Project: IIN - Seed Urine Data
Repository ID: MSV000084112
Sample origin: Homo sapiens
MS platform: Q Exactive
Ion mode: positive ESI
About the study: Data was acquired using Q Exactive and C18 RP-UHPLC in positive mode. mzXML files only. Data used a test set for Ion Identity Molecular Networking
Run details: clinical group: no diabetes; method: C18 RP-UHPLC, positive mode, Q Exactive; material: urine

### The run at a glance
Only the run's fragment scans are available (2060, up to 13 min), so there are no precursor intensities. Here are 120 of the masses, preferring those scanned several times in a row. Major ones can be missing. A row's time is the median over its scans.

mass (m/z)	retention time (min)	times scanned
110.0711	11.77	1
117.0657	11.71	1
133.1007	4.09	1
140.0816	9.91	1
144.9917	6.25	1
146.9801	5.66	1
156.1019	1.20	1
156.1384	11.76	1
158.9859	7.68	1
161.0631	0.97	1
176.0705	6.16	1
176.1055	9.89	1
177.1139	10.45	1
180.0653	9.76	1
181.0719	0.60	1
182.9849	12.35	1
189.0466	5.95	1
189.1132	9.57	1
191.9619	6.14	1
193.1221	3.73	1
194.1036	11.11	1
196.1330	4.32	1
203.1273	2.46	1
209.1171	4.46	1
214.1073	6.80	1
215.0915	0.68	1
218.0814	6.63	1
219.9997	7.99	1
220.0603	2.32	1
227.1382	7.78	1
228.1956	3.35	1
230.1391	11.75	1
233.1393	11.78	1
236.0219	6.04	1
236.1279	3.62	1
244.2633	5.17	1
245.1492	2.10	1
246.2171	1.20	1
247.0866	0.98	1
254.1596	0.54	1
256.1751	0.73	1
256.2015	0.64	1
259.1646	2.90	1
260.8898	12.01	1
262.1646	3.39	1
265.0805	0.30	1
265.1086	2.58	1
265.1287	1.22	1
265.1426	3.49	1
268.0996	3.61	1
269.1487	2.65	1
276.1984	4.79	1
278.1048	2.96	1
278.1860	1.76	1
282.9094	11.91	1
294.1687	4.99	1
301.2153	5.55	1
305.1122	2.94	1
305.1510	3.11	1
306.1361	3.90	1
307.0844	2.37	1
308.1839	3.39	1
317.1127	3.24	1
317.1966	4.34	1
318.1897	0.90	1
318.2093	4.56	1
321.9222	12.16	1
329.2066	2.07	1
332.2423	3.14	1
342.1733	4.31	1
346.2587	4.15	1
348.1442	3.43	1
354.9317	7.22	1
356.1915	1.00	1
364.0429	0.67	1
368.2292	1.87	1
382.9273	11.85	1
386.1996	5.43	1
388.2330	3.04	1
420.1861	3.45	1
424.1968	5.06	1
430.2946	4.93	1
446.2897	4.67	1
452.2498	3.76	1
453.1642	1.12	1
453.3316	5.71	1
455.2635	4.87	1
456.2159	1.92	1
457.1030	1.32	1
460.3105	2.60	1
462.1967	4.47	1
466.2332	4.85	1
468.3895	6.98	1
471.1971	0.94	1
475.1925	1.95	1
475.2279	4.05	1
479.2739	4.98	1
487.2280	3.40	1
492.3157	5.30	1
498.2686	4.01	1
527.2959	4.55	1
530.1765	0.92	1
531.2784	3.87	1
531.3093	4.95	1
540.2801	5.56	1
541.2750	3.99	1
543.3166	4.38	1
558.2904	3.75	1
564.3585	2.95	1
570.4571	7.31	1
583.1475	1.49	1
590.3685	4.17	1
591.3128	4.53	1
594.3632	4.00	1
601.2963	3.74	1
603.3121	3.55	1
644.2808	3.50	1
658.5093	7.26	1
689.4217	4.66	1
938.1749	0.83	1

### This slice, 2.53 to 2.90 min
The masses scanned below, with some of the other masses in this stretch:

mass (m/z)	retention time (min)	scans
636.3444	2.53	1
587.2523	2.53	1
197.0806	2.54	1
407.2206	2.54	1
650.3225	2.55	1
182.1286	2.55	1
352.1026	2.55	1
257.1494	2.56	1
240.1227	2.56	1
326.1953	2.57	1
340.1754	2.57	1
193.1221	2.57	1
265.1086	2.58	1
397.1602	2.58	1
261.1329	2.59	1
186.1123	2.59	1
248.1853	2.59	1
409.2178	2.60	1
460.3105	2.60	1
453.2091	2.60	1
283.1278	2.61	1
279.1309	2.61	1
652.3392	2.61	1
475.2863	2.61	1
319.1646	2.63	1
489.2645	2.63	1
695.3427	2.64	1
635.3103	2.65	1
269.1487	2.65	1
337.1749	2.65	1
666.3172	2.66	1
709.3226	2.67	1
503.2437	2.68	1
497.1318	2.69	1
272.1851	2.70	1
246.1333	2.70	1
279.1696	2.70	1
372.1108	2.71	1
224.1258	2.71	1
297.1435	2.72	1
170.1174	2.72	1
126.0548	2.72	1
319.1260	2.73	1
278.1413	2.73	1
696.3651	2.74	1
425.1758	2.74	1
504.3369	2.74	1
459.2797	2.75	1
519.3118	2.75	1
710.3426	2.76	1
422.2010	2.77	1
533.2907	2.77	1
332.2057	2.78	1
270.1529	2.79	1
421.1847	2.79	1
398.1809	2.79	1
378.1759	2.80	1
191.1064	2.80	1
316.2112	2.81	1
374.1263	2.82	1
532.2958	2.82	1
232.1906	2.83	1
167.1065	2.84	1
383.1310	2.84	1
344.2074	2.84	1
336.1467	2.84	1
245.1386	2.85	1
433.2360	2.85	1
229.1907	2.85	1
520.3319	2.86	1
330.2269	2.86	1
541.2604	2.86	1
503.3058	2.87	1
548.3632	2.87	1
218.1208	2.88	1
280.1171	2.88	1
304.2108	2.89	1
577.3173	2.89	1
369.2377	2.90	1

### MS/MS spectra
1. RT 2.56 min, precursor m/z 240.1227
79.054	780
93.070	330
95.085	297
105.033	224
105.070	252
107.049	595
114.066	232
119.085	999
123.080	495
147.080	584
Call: A weak lead: FA 10:3;O amide of glycine, C12H17NO4, [M+H]+.
Fragment ions:
m/z 79.054 C6H7+
m/z 93.070 C7H9+
m/z 95.085 C7H11+
m/z 105.033 C7H5O+
m/z 105.070 C8H9+
m/z 107.049 C7H7O+
m/z 119.085 C9H11+
m/z 123.080 C8H11O+
m/z 147.080 C10H11O+ (C2H7NO3 lost)

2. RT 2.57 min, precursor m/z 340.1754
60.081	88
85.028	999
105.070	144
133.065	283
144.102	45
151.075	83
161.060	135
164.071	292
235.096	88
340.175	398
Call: A weak lead: CAR 10:4;O2, C17H25NO6, [M+H]+.
Fragment ions:
m/z 60.081 C3H10N+
m/z 85.028 C4H5O2+
m/z 105.070 C8H9+
m/z 133.065 C9H9O+
m/z 144.102 C7H14NO2+
m/z 151.075 C9H11O2+
m/z 161.060 C10H9O2+
m/z 164.071 C9H10NO2+
m/z 235.096 C13H15O4+
m/z 340.175 C17H26NO6+ (precursor)

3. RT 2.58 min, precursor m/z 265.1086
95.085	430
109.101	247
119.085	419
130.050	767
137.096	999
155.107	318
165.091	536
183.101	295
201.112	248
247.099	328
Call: Losses from the precursor: H2O to 247.099. Low-mass fragments fit 155.107 C9H15O2+, 137.096 C9H13O+, 119.085 C9H11+, 109.101 C8H13+, 95.085 C7H11+.

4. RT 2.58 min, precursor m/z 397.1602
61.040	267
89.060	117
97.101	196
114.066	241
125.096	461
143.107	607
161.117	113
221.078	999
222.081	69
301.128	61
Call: Low-mass fragments fit 161.117 C8H17O3+, 143.107 C8H15O2+, 125.096 C8H13O+, 114.066 C4H8N3O+, 97.101 C7H13+, 89.060 C4H9O2+.

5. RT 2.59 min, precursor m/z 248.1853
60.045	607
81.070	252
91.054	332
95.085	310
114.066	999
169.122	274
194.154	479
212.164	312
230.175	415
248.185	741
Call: C12H26NO4+; most likely C12H25NO4 as [M+H]+. No structure assigned.
Fragment ions:
m/z 60.045 C2H6NO+
m/z 81.070 C6H9+
m/z 91.054 C7H7+
m/z 95.085 C7H11+
m/z 169.122 C10H17O2+
m/z 194.154 C12H20NO+ (3 H2O lost)
m/z 212.164 C12H22NO2+ (2 H2O lost)
m/z 230.175 C12H24NO3+ (H2O lost)
m/z 248.185 C12H26NO4+ (precursor)

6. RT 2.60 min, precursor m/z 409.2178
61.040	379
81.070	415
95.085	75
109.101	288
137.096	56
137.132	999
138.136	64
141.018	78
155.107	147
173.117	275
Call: Low-mass fragments fit 173.117 C9H17O3+, 155.107 C9H15O2+, 141.018 C6H5O4+, 137.132 C10H17+, 137.096 C9H13O+, 109.101 C8H13+, 95.085 C7H11+, 81.070 C6H9+. Formula candidates: C17H33N2O9+ 0.41.

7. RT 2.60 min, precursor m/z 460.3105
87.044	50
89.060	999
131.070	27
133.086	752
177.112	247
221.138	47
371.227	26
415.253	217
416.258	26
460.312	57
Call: Tentatively PEG-10EO, CCOCCOCCOCCOCCOCCOCCOCCOCCOCCO (C20H42O10, [M+NH4]+).
Fragment ions:
m/z 87.044 C4H7O2+
m/z 89.060 C4H9O2+
m/z 133.086 C6H13O3+
m/z 177.112 C8H17O4+
m/z 221.138 C10H21O5+
m/z 415.253 C18H39O10+ (C2H7N lost)
m/z 460.312 C20H46NO10+ (precursor)
Chance of each structure for C20H42O10 [M+NH4]+:
0.55 PEG-10EO, CCOCCOCCOCCOCCOCCOCCOCCOCCOCCO
0.45 other

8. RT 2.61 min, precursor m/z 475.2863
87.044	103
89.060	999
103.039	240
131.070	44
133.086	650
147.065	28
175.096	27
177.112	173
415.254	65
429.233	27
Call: [M+NH4]+ of C19H39NO11, probably NC(=O)OCCOCCOCCOCCOCCOCCOCCOCCOCCO.
Fragment ions:
m/z 87.044 C4H7O2+
m/z 89.060 C4H9O2+
m/z 103.039 C4H7O3+
m/z 131.070 C6H11O3+
m/z 133.086 C6H13O3+
m/z 177.112 C8H17O4+
m/z 415.254 C18H39O10+ (CH4N2O lost)
Chance of each structure for C19H39NO11 [M+NH4]+:
0.71 NC(=O)OCCOCCOCCOCCOCCOCCOCCOCCOCCO
0.29 other

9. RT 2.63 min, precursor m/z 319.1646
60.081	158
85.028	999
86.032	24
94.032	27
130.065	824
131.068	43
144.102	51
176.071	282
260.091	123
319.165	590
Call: [M+H]+ of C17H22N2O4, probably C[N+](C)(C)CC(CC(=O)[O-])OC(=O)Cc1c[nH]c2ccccc12.
Fragment ions:
m/z 60.081 C3H10N+ protonated trimethylamine
m/z 85.028 C4H5O2+ acylcarnitine marker
m/z 130.065 C9H8N+ indolylmethyl (quinolinium)
m/z 144.102 C7H14NO2+
m/z 176.071 C10H10NO2+
m/z 260.091 C14H14NO4+ (C3H9N lost)
m/z 319.165 C17H23N2O4+ (precursor)
Chance of each structure for C17H22N2O4 [M+H]+:
0.72 C[N+](C)(C)CC(CC(=O)[O-])OC(=O)Cc1c[nH]c2ccccc12
0.28 other

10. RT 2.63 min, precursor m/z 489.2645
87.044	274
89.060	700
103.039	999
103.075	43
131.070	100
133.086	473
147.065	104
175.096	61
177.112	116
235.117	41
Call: Low-mass fragments fit 133.086 C6H13O3+, 131.070 C6H11O3+, 103.039 C4H7O3+, 89.060 C4H9O2+, 87.044 C4H7O2+. Commonly read as 133.086 (polyethylene glycol unit), 89.060 (polyethylene glycol unit), though other structures fit.

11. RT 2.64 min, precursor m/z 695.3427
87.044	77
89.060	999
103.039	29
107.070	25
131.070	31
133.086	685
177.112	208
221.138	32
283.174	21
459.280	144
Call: Low-mass fragments fit 133.086 C6H13O3+, 89.060 C4H9O2+, 87.044 C4H7O2+. Commonly read as 133.086 (polyethylene glycol unit), 89.060 (polyethylene glycol unit), though other structures fit. Formula candidates: C39H51O11+ 0.57; C27H55N2O18+ 0.09. Top candidate: [M+H]+ of C39H50O11.

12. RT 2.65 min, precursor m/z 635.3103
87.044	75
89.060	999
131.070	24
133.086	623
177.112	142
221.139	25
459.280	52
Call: C26H51O17+; most likely C26H50O17 as [M+H]+. No structure assigned.
Fragment ions:
m/z 87.044 C4H7O2+
m/z 89.060 C4H9O2+
m/z 133.086 C6H13O3+
m/z 177.112 C8H17O4+
m/z 459.280 C20H43O11+
Chance of each structure for C26H50O17 [M+H]+:
0.10 O=C(O)C1OC(OCCOCCOCCOCCOCCOCCOCCOCCOCCOCCO)C(O)C(O)C1O (in silico)
0.03 O=CC(O)C(O)C(O)C(O)C(=O)OCCOCCOCCOCCOCCOCCOCCOCCOCCOCCO (in silico)
0.87 other

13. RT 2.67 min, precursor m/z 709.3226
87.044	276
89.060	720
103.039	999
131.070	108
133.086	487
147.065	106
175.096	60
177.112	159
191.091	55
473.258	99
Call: Low-mass fragments fit 133.086 C6H13O3+, 131.070 C6H11O3+, 103.039 C4H7O3+, 89.060 C4H9O2+, 87.044 C4H7O2+. Commonly read as 133.086 (polyethylene glycol unit), 89.060 (polyethylene glycol unit), though other structures fit. Formula candidates: C39H49O12+ 0.21; C27H53N2O19+ 0.21.

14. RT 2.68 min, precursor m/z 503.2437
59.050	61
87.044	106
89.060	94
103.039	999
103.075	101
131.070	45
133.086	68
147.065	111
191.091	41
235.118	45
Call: Low-mass fragments fit 133.086 C6H13O3+, 103.075 C5H11O2+, 103.039 C4H7O3+, 89.060 C4H9O2+, 87.044 C4H7O2+, 59.050 C3H7O+. Formula candidates: C19H39N2O13+ 0.33.

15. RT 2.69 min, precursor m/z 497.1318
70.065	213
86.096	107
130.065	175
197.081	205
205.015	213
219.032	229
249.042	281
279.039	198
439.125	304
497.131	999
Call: Low-mass fragments fit 130.065 C9H8N+, 86.096 C5H12N+, 70.065 C4H8N+. Commonly read as 130.065 (indole methylene), 86.096 (leucine or isoleucine immonium), 70.065 (proline immonium), though other structures fit.

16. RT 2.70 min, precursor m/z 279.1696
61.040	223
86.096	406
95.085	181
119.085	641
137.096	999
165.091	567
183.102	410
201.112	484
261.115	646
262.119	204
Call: C15H23N2O3+; most likely C15H22N2O3 as [M+H]+. No structure assigned. A better scan would help confirm this.
Fragment ions:
m/z 86.096 C5H12N+
m/z 95.085 C7H11+
m/z 119.085 C9H11+
m/z 137.096 C9H13O+
m/z 165.091 C10H13O2+
m/z 183.102 C10H15O3+ (C5H8N2 lost)

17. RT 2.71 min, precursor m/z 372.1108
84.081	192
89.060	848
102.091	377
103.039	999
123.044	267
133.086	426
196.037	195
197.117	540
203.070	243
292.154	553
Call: Ion formula probably C16H22NO7S+.
Fragment ions:
m/z 84.081 C5H10N+
m/z 89.060 C4H9O2+
m/z 102.091 C5H12NO+
m/z 103.039 C4H7O3+
m/z 123.044 C7H7O2+
m/z 133.086 C6H13O3+
m/z 196.037 C9H8O5+•
m/z 197.117 C11H17O3+
m/z 203.070 C12H11O3+
m/z 292.154 C16H22NO4+ (SO3 lost)
Chance of each structure for C16H21NO7S [M+H]+:
0.32 O=C(CCC=Cc1ccc(O)c(OS(=O)(=O)O)c1)N1CCC(O)CC1
0.68 other

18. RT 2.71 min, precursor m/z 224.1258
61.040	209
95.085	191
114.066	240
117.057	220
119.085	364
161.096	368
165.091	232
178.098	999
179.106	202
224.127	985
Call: The ion is C10H19NNaO3+. Another ion of the same compound would help confirm this.

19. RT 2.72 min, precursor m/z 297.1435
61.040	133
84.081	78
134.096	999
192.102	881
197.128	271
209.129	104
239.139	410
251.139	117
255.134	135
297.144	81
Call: C14H21N2O5+; most likely C14H20N2O5 as [M+H]+. No structure assigned.
Fragment ions:
m/z 84.081 C5H10N+
m/z 134.096 C9H12N+
m/z 192.102 C11H14NO2+
m/z 197.128 C10H17N2O2+
m/z 209.129 C11H17N2O2+ (C3H4O3 lost)
m/z 239.139 C12H19N2O3+ (C2H2O2 lost)
m/z 251.139 C13H19N2O3+ (CH2O2 lost)
m/z 255.134 C12H19N2O4+ (C2H2O lost)
m/z 297.144 C14H21N2O5+ (precursor)
Chance of each structure for C14H20N2O5 [M+H]+:
0.11 CC(=O)NC(CCCCn1cccc1C(=O)CO)C(=O)O (in silico)
0.03 CC(=O)NC(CCCCn1c(C=O)ccc1CO)C(=O)O (in silico)
0.86 other

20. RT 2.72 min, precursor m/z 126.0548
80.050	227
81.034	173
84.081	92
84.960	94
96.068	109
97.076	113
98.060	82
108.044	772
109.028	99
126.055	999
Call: The ion is C6H8NO2+.
Fragment ions:
m/z 80.050 C5H6N+ (CH2O2 lost)
m/z 81.034 C5H5O+ (CH3NO lost)
m/z 98.060 C5H8NO+ (CO lost)
m/z 108.044 C6H6NO+ (H2O lost)
m/z 109.028 C6H5O2+ (NH3 lost)
m/z 126.055 C6H8NO2+ (precursor)

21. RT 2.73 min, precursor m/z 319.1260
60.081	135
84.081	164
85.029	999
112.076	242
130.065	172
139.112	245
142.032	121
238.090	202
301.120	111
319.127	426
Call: Elutes with scan 19, and together they fit one molecule, C14H20N2O5, as [M+H]+ there and [M+Na]+ here. That would make the ion C14H20N2NaO5+.
Fragment ions:
m/z 60.081 C3H10N+
m/z 84.081 C5H10N+
m/z 85.029 C4H5O2+
m/z 112.076 C6H10NO+
m/z 130.065 C9H8N+
m/z 139.112 C9H15O+
m/z 319.127 C14H20N2NaO5+ (precursor)

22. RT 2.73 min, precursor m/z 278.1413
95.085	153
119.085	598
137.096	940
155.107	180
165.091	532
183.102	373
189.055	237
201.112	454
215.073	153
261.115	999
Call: The ion is C12H24NO4S+.
Fragment ions:
m/z 95.085 C7H11+
m/z 119.085 C9H11+
m/z 137.096 C9H13O+
m/z 155.107 C9H15O2+
m/z 165.091 C10H13O2+
m/z 183.102 C10H15O3+
m/z 201.112 C10H17O4+ (C2H7NS lost)
m/z 215.073 C10H15O3S+
m/z 261.115 C12H21O4S+ (NH3 lost)

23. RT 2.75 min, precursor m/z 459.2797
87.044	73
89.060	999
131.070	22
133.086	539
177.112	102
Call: decaethylene glycol, OCCOCCOCCOCCOCCOCCOCCOCCOCCOCCO; C20H42O11, [M+H]+. No standard was run. Likely class: Organooxygen compounds.
Fragment ions:
m/z 87.044 C4H7O2+
m/z 89.060 C4H9O2+
m/z 133.086 C6H13O3+
m/z 177.112 C8H17O4+
Chance of each structure for C20H42O11 [M+H]+:
0.92 decaethylene glycol, OCCOCCOCCOCCOCCOCCOCCOCCOCCOCCO
0.08 other

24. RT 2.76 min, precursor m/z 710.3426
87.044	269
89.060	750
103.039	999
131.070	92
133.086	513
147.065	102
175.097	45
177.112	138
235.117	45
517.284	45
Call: Formula candidates: C28H56NO19+ 0.55. Assuming C28H56NO19+: assigned product ions: 517.284 C22H45O13+, 235.117 C10H19O6+, 177.112 C8H17O4+, 175.097 C8H15O4+, 147.065 C6H11O4+, 133.086 C6H13O3+, 131.070 C6H11O3+, 103.039 C4H7O3+, 89.060 C4H9O2+, 87.044 C4H7O2+.

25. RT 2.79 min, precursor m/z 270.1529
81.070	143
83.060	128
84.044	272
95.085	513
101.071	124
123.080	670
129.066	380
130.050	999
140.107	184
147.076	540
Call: C13H21N2O4+; most likely C13H20N2O4 as [M+H]+. No structure assigned. What was isolated is the M+1 isotope of that ion.

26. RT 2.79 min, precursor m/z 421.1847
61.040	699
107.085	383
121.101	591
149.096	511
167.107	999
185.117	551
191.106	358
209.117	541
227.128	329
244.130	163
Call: Low-mass fragments fit 149.096 C10H13O+, 121.101 C9H13+, 107.085 C8H11+.

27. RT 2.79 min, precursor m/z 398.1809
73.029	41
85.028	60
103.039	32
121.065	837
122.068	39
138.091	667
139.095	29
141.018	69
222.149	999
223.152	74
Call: C19H28NO8+; most likely C19H27NO8 as [M+H]+. No structure assigned. Likely class: Organooxygen compounds.
Fragment ions:
m/z 73.029 C3H5O2+
m/z 85.028 C4H5O2+
m/z 121.065 C8H9O+
m/z 138.091 C8H12NO+
m/z 141.018 C6H5O4+
m/z 222.149 C13H20NO2+
Chance of each structure for C19H27NO8 [M+H]+:
0.12 CC(C)CC(=O)NCCc1ccc(OC2OC(C(=O)O)C(O)C(O)C2O)cc1 (in silico)
0.04 CCCCC(=O)NCCc1ccc(OC2OC(C(=O)O)C(O)C(O)C2O)cc1 (in silico)
0.84 other

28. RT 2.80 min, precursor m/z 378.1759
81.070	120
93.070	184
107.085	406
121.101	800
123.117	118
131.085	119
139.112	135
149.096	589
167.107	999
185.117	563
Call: C16H28NO9+; most likely C16H24O9 as [M+NH4]+. No structure assigned.
Fragment ions:
m/z 81.070 C6H9+
m/z 93.070 C7H9+
m/z 107.085 C8H11+
m/z 121.101 C9H13+
m/z 123.117 C9H15+
m/z 131.085 C10H11+
m/z 139.112 C9H15O+
m/z 149.096 C10H13O+
m/z 167.107 C10H15O2+
m/z 185.117 C10H17O3+

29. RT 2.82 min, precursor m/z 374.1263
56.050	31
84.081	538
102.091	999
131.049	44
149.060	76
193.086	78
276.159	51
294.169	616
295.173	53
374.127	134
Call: C16H24NO7S+; most likely C16H23NO7S as [M+H]+. No structure assigned.
Fragment ions:
m/z 84.081 C5H10N+
m/z 102.091 C5H12NO+
m/z 131.049 C9H7O+
m/z 149.060 C9H9O2+
m/z 193.086 C11H13O3+
m/z 276.159 C16H22NO3+ (H2O4S lost)
m/z 294.169 C16H24NO4+ (SO3 lost)
m/z 374.127 C16H24NO7S+ (precursor)
Chance of each structure for C16H23NO7S [M+H]+:
0.46 O=C(CCCCc1ccc(O)c(OS(=O)(=O)O)c1)N1CCC(O)CC1
0.03 O=C(CCCCc1ccc(O)c(OS(=O)(=O)O)c1)N1CCCC(O)C1 (in silico)
0.51 other

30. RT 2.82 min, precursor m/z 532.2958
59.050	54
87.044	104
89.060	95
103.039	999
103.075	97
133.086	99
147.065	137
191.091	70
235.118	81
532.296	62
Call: C22H46NO13+; most likely C22H42O13 as [M+NH4]+. No structure assigned. Likely class: Carboxylic acids and derivatives.
Fragment ions:
m/z 59.050 C3H7O+
m/z 87.044 C4H7O2+
m/z 89.060 C4H9O2+
m/z 103.039 C4H7O3+
m/z 103.075 C5H11O2+
m/z 133.086 C6H13O3+
m/z 147.065 C6H11O4+
m/z 191.091 C8H15O5+
m/z 235.118 C10H19O6+
m/z 532.296 C22H46NO13+ (precursor)
Chance of each structure for C22H42O13 [M+NH4]+:
0.21 COC(=O)CCOCCOCCOCCOCCOCCOCCOCCOCCOCC(=O)O
0.18 O=CCOCCOCCOCCOCCOCCOCCOCCOCCOCCOCC(=O)O
0.06 COC(=O)COCCOCCOCCOCCOCCOCCOCCOCCOCC(=O)OC
0.06 CC(=O)OCCOCCOCCOCCOCCOCCOCCOCCOCCOCC(=O)O
0.49 other

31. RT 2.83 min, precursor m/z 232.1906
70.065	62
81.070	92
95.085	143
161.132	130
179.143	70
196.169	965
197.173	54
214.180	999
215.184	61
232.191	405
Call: C12H26NO3+; most likely C12H25NO3 as [M+H]+. No structure assigned.
Fragment ions:
m/z 70.065 C4H8N+
m/z 81.070 C6H9+
m/z 95.085 C7H11+
m/z 161.132 C12H17+
m/z 179.143 C12H19O+ (2 H2O + NH3 lost)
m/z 196.169 C12H22NO+ (2 H2O lost)
m/z 214.180 C12H24NO2+ (H2O lost)
m/z 232.191 C12H26NO3+ (precursor)

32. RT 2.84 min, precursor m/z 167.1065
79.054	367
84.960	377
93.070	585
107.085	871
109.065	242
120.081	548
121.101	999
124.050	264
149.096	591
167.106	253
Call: Level 4: C10H15O2+.
Fragment ions:
m/z 79.054 C6H7+ (C4H8O2 lost)
m/z 93.070 C7H9+ (C3H6O2 lost)
m/z 107.085 C8H11+ (C2H4O2 lost)
m/z 109.065 C7H9O+ (C3H6O lost)
m/z 121.101 C9H13+ (CH2O2 lost)
m/z 149.096 C10H13O+ (H2O lost)
m/z 167.106 C10H15O2+ (precursor)

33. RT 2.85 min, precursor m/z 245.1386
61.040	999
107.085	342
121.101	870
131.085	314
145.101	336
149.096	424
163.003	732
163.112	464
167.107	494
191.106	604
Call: Losses from the precursor: 3 H2O to 191.106. Low-mass fragments fit 121.101 C9H13+, 107.085 C8H11+.

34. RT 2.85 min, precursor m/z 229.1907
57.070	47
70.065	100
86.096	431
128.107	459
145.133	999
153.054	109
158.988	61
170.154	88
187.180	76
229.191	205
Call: Level 3: related to the [M+H]+ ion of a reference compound, CCC(=O)NCCCCCNC(C)=O, with +C2H4 (+28.0313 Da). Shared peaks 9, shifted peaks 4. Likely C12H24N2O2, observed as [M+H]+. The scaffold is a hypothesis.
Fragment ions:
m/z 70.065 C4H8N+
m/z 86.096 C5H12N+
m/z 128.107 C7H14NO+
m/z 145.133 C7H17N2O+ (C5H8O lost)
m/z 170.154 C10H20NO+ (C2H5NO lost)
m/z 187.180 C10H23N2O+ (C2H2O lost)
m/z 229.191 C12H25N2O2+ (precursor)

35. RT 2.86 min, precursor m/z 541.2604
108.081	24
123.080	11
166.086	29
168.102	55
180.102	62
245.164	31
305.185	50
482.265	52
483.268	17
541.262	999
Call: Ion formula probably C22H46KO12+. Another ion of the same compound would help confirm this.

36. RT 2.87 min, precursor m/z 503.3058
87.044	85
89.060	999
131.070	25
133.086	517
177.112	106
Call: C22H46O12, seen as [M+H]+. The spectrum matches undecaethylene glycol, OCCOCCOCCOCCOCCOCCOCCOCCOCCOCCOCCO (MSI level 2).
Fragment ions:
m/z 87.044 C4H7O2+
m/z 89.060 C4H9O2+
m/z 131.070 C6H11O3+
m/z 133.086 C6H13O3+
m/z 177.112 C8H17O4+

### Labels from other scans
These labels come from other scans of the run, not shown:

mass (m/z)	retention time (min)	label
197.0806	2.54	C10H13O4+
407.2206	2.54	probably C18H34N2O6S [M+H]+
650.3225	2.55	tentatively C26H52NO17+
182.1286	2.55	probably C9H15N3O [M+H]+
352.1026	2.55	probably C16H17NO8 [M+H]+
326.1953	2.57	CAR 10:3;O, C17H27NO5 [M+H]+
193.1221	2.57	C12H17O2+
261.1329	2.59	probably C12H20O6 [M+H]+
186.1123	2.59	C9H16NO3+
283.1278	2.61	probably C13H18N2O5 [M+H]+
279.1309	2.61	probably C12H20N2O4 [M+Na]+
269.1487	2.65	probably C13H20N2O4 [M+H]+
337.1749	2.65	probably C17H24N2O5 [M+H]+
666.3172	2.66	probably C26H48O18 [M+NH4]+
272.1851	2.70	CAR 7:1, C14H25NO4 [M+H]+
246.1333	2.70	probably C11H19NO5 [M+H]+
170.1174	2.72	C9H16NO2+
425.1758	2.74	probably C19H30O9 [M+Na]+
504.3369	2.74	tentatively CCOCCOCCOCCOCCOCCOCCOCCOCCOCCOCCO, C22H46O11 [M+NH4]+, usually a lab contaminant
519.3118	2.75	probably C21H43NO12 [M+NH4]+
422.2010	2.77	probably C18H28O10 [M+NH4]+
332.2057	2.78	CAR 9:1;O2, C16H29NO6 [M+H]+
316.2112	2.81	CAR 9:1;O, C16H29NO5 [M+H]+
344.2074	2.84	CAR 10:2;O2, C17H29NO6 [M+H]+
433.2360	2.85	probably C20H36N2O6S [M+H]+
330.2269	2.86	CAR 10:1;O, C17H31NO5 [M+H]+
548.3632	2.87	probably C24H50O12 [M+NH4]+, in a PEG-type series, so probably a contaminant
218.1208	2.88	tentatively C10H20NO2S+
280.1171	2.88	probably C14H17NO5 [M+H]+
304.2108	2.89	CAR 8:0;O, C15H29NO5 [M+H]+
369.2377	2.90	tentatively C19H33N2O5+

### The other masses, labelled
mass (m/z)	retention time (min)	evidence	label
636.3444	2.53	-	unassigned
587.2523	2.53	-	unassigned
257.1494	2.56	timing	probably [M+NH4]+ of the molecule that gives 240.1227 (tentatively FA 10:3;O amide of glycine)
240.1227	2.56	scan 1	tentatively FA 10:3;O amide of glycine, C12H17NO4 [M+H]+
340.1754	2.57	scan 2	tentatively CAR 10:4;O2, C17H25NO6 [M+H]+
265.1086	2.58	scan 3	unassigned
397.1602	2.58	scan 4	unassigned
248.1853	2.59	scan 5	probably C12H25NO4 [M+H]+
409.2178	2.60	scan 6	unassigned
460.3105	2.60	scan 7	tentatively PEG-10EO, C20H42O10 [M+NH4]+, usually a lab contaminant
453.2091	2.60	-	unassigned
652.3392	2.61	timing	probably [M+NH4]+ of the molecule that gives 635.3103 (C26H50O17)
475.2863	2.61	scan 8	likely NC(=O)OCCOCCOCCOCCOCCOCCOCCOCCOCCO, C19H39NO11 [M+NH4]+, usually a lab contaminant
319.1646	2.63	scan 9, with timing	likely C[N+](C)(C)CC(CC(=O)[O-])OC(=O)Cc1c[nH]c2ccccc12, C17H22N2O4 [M+H]+, though it may just be [M+H-H2O]+ of the molecule that gives 337.1749 (C17H24N2O5)
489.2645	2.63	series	likely a PEG-type polymer or detergent, one of a series with steps of C2H4O
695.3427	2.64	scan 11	unassigned
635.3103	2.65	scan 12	probably C26H50O17 [M+H]+
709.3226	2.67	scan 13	unassigned
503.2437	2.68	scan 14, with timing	probably [M+2Na-H]+ of the molecule that gives 459.2797 (decaethylene glycol), usually a lab contaminant
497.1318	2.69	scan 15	unassigned
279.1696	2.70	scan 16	probably C15H22N2O3 [M+H]+
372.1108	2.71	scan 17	tentatively C16H22NO7S+
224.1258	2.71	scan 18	probably C10H19NNaO3+
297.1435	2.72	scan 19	probably C14H20N2O5 [M+H]+
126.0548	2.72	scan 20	C6H8NO2+
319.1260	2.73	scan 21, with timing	probably [M+Na]+ of the molecule that gives 297.1435 (C14H20N2O5)
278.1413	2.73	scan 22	C12H24NO4S+
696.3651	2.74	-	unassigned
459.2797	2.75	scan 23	decaethylene glycol, C20H42O11 [M+H]+, usually a lab contaminant
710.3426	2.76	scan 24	unassigned
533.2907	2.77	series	likely a PEG-type polymer or detergent, one of a series with steps of C2H4O
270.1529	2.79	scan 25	perhaps an isotope peak of C13H21N2O4+
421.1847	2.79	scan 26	unassigned
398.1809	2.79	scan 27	probably C19H27NO8 [M+H]+
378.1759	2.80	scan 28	probably C16H24O9 [M+NH4]+
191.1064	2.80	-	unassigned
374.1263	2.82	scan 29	probably C16H23NO7S [M+H]+
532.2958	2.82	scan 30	probably C22H42O13 [M+NH4]+
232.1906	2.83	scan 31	probably C12H25NO3 [M+H]+
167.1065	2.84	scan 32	C10H15O2+
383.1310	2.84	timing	probably [M+Na]+ of the molecule that gives 378.1759 (C16H24O9)
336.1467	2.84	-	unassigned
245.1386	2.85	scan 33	unassigned
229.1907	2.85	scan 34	probably C12H24N2O2 [M+H]+
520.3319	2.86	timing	probably [M+NH4]+ of the molecule that gives 503.3058 (putatively undecaethylene glycol), usually a lab contaminant
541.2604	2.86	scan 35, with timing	probably [M+K]+ of the molecule that gives 503.3058 (putatively undecaethylene glycol), usually a lab contaminant
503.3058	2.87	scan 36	putatively undecaethylene glycol, C22H46O12 [M+H]+, usually a lab contaminant
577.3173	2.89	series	likely a PEG-type polymer or detergent, one of a series with steps of C2H4O

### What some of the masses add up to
- At 2.56 min, 2 masses probably come from one molecule, tentatively FA 10:3;O amide of glycine (C12H17NO4): 240.1227 [M+H]+ and 257.1494 [M+NH4]+.
- At 2.65 min, 2 masses probably come from one molecule, C26H50O17: 635.3103 [M+H]+ and 652.3392 [M+NH4]+.
- At 2.72 min, 2 masses probably come from one molecule, C14H20N2O5: 297.1435 [M+H]+ and 319.1260 [M+Na]+.
- At 2.75 min, 2 masses probably come from one molecule, decaethylene glycol (C20H42O11), usually a lab contaminant: 459.2797 [M+H]+ and 503.2437 [M+2Na-H]+.
- At 2.80 min, 2 masses probably come from one molecule, C16H24O9: 378.1759 [M+NH4]+ and 383.1310 [M+Na]+.
- At 2.87 min, 3 masses probably come from one molecule, putatively undecaethylene glycol (C22H46O12), usually a lab contaminant: 503.3058 [M+H]+, 520.3319 [M+NH4]+ and 541.2604 [M+K]+.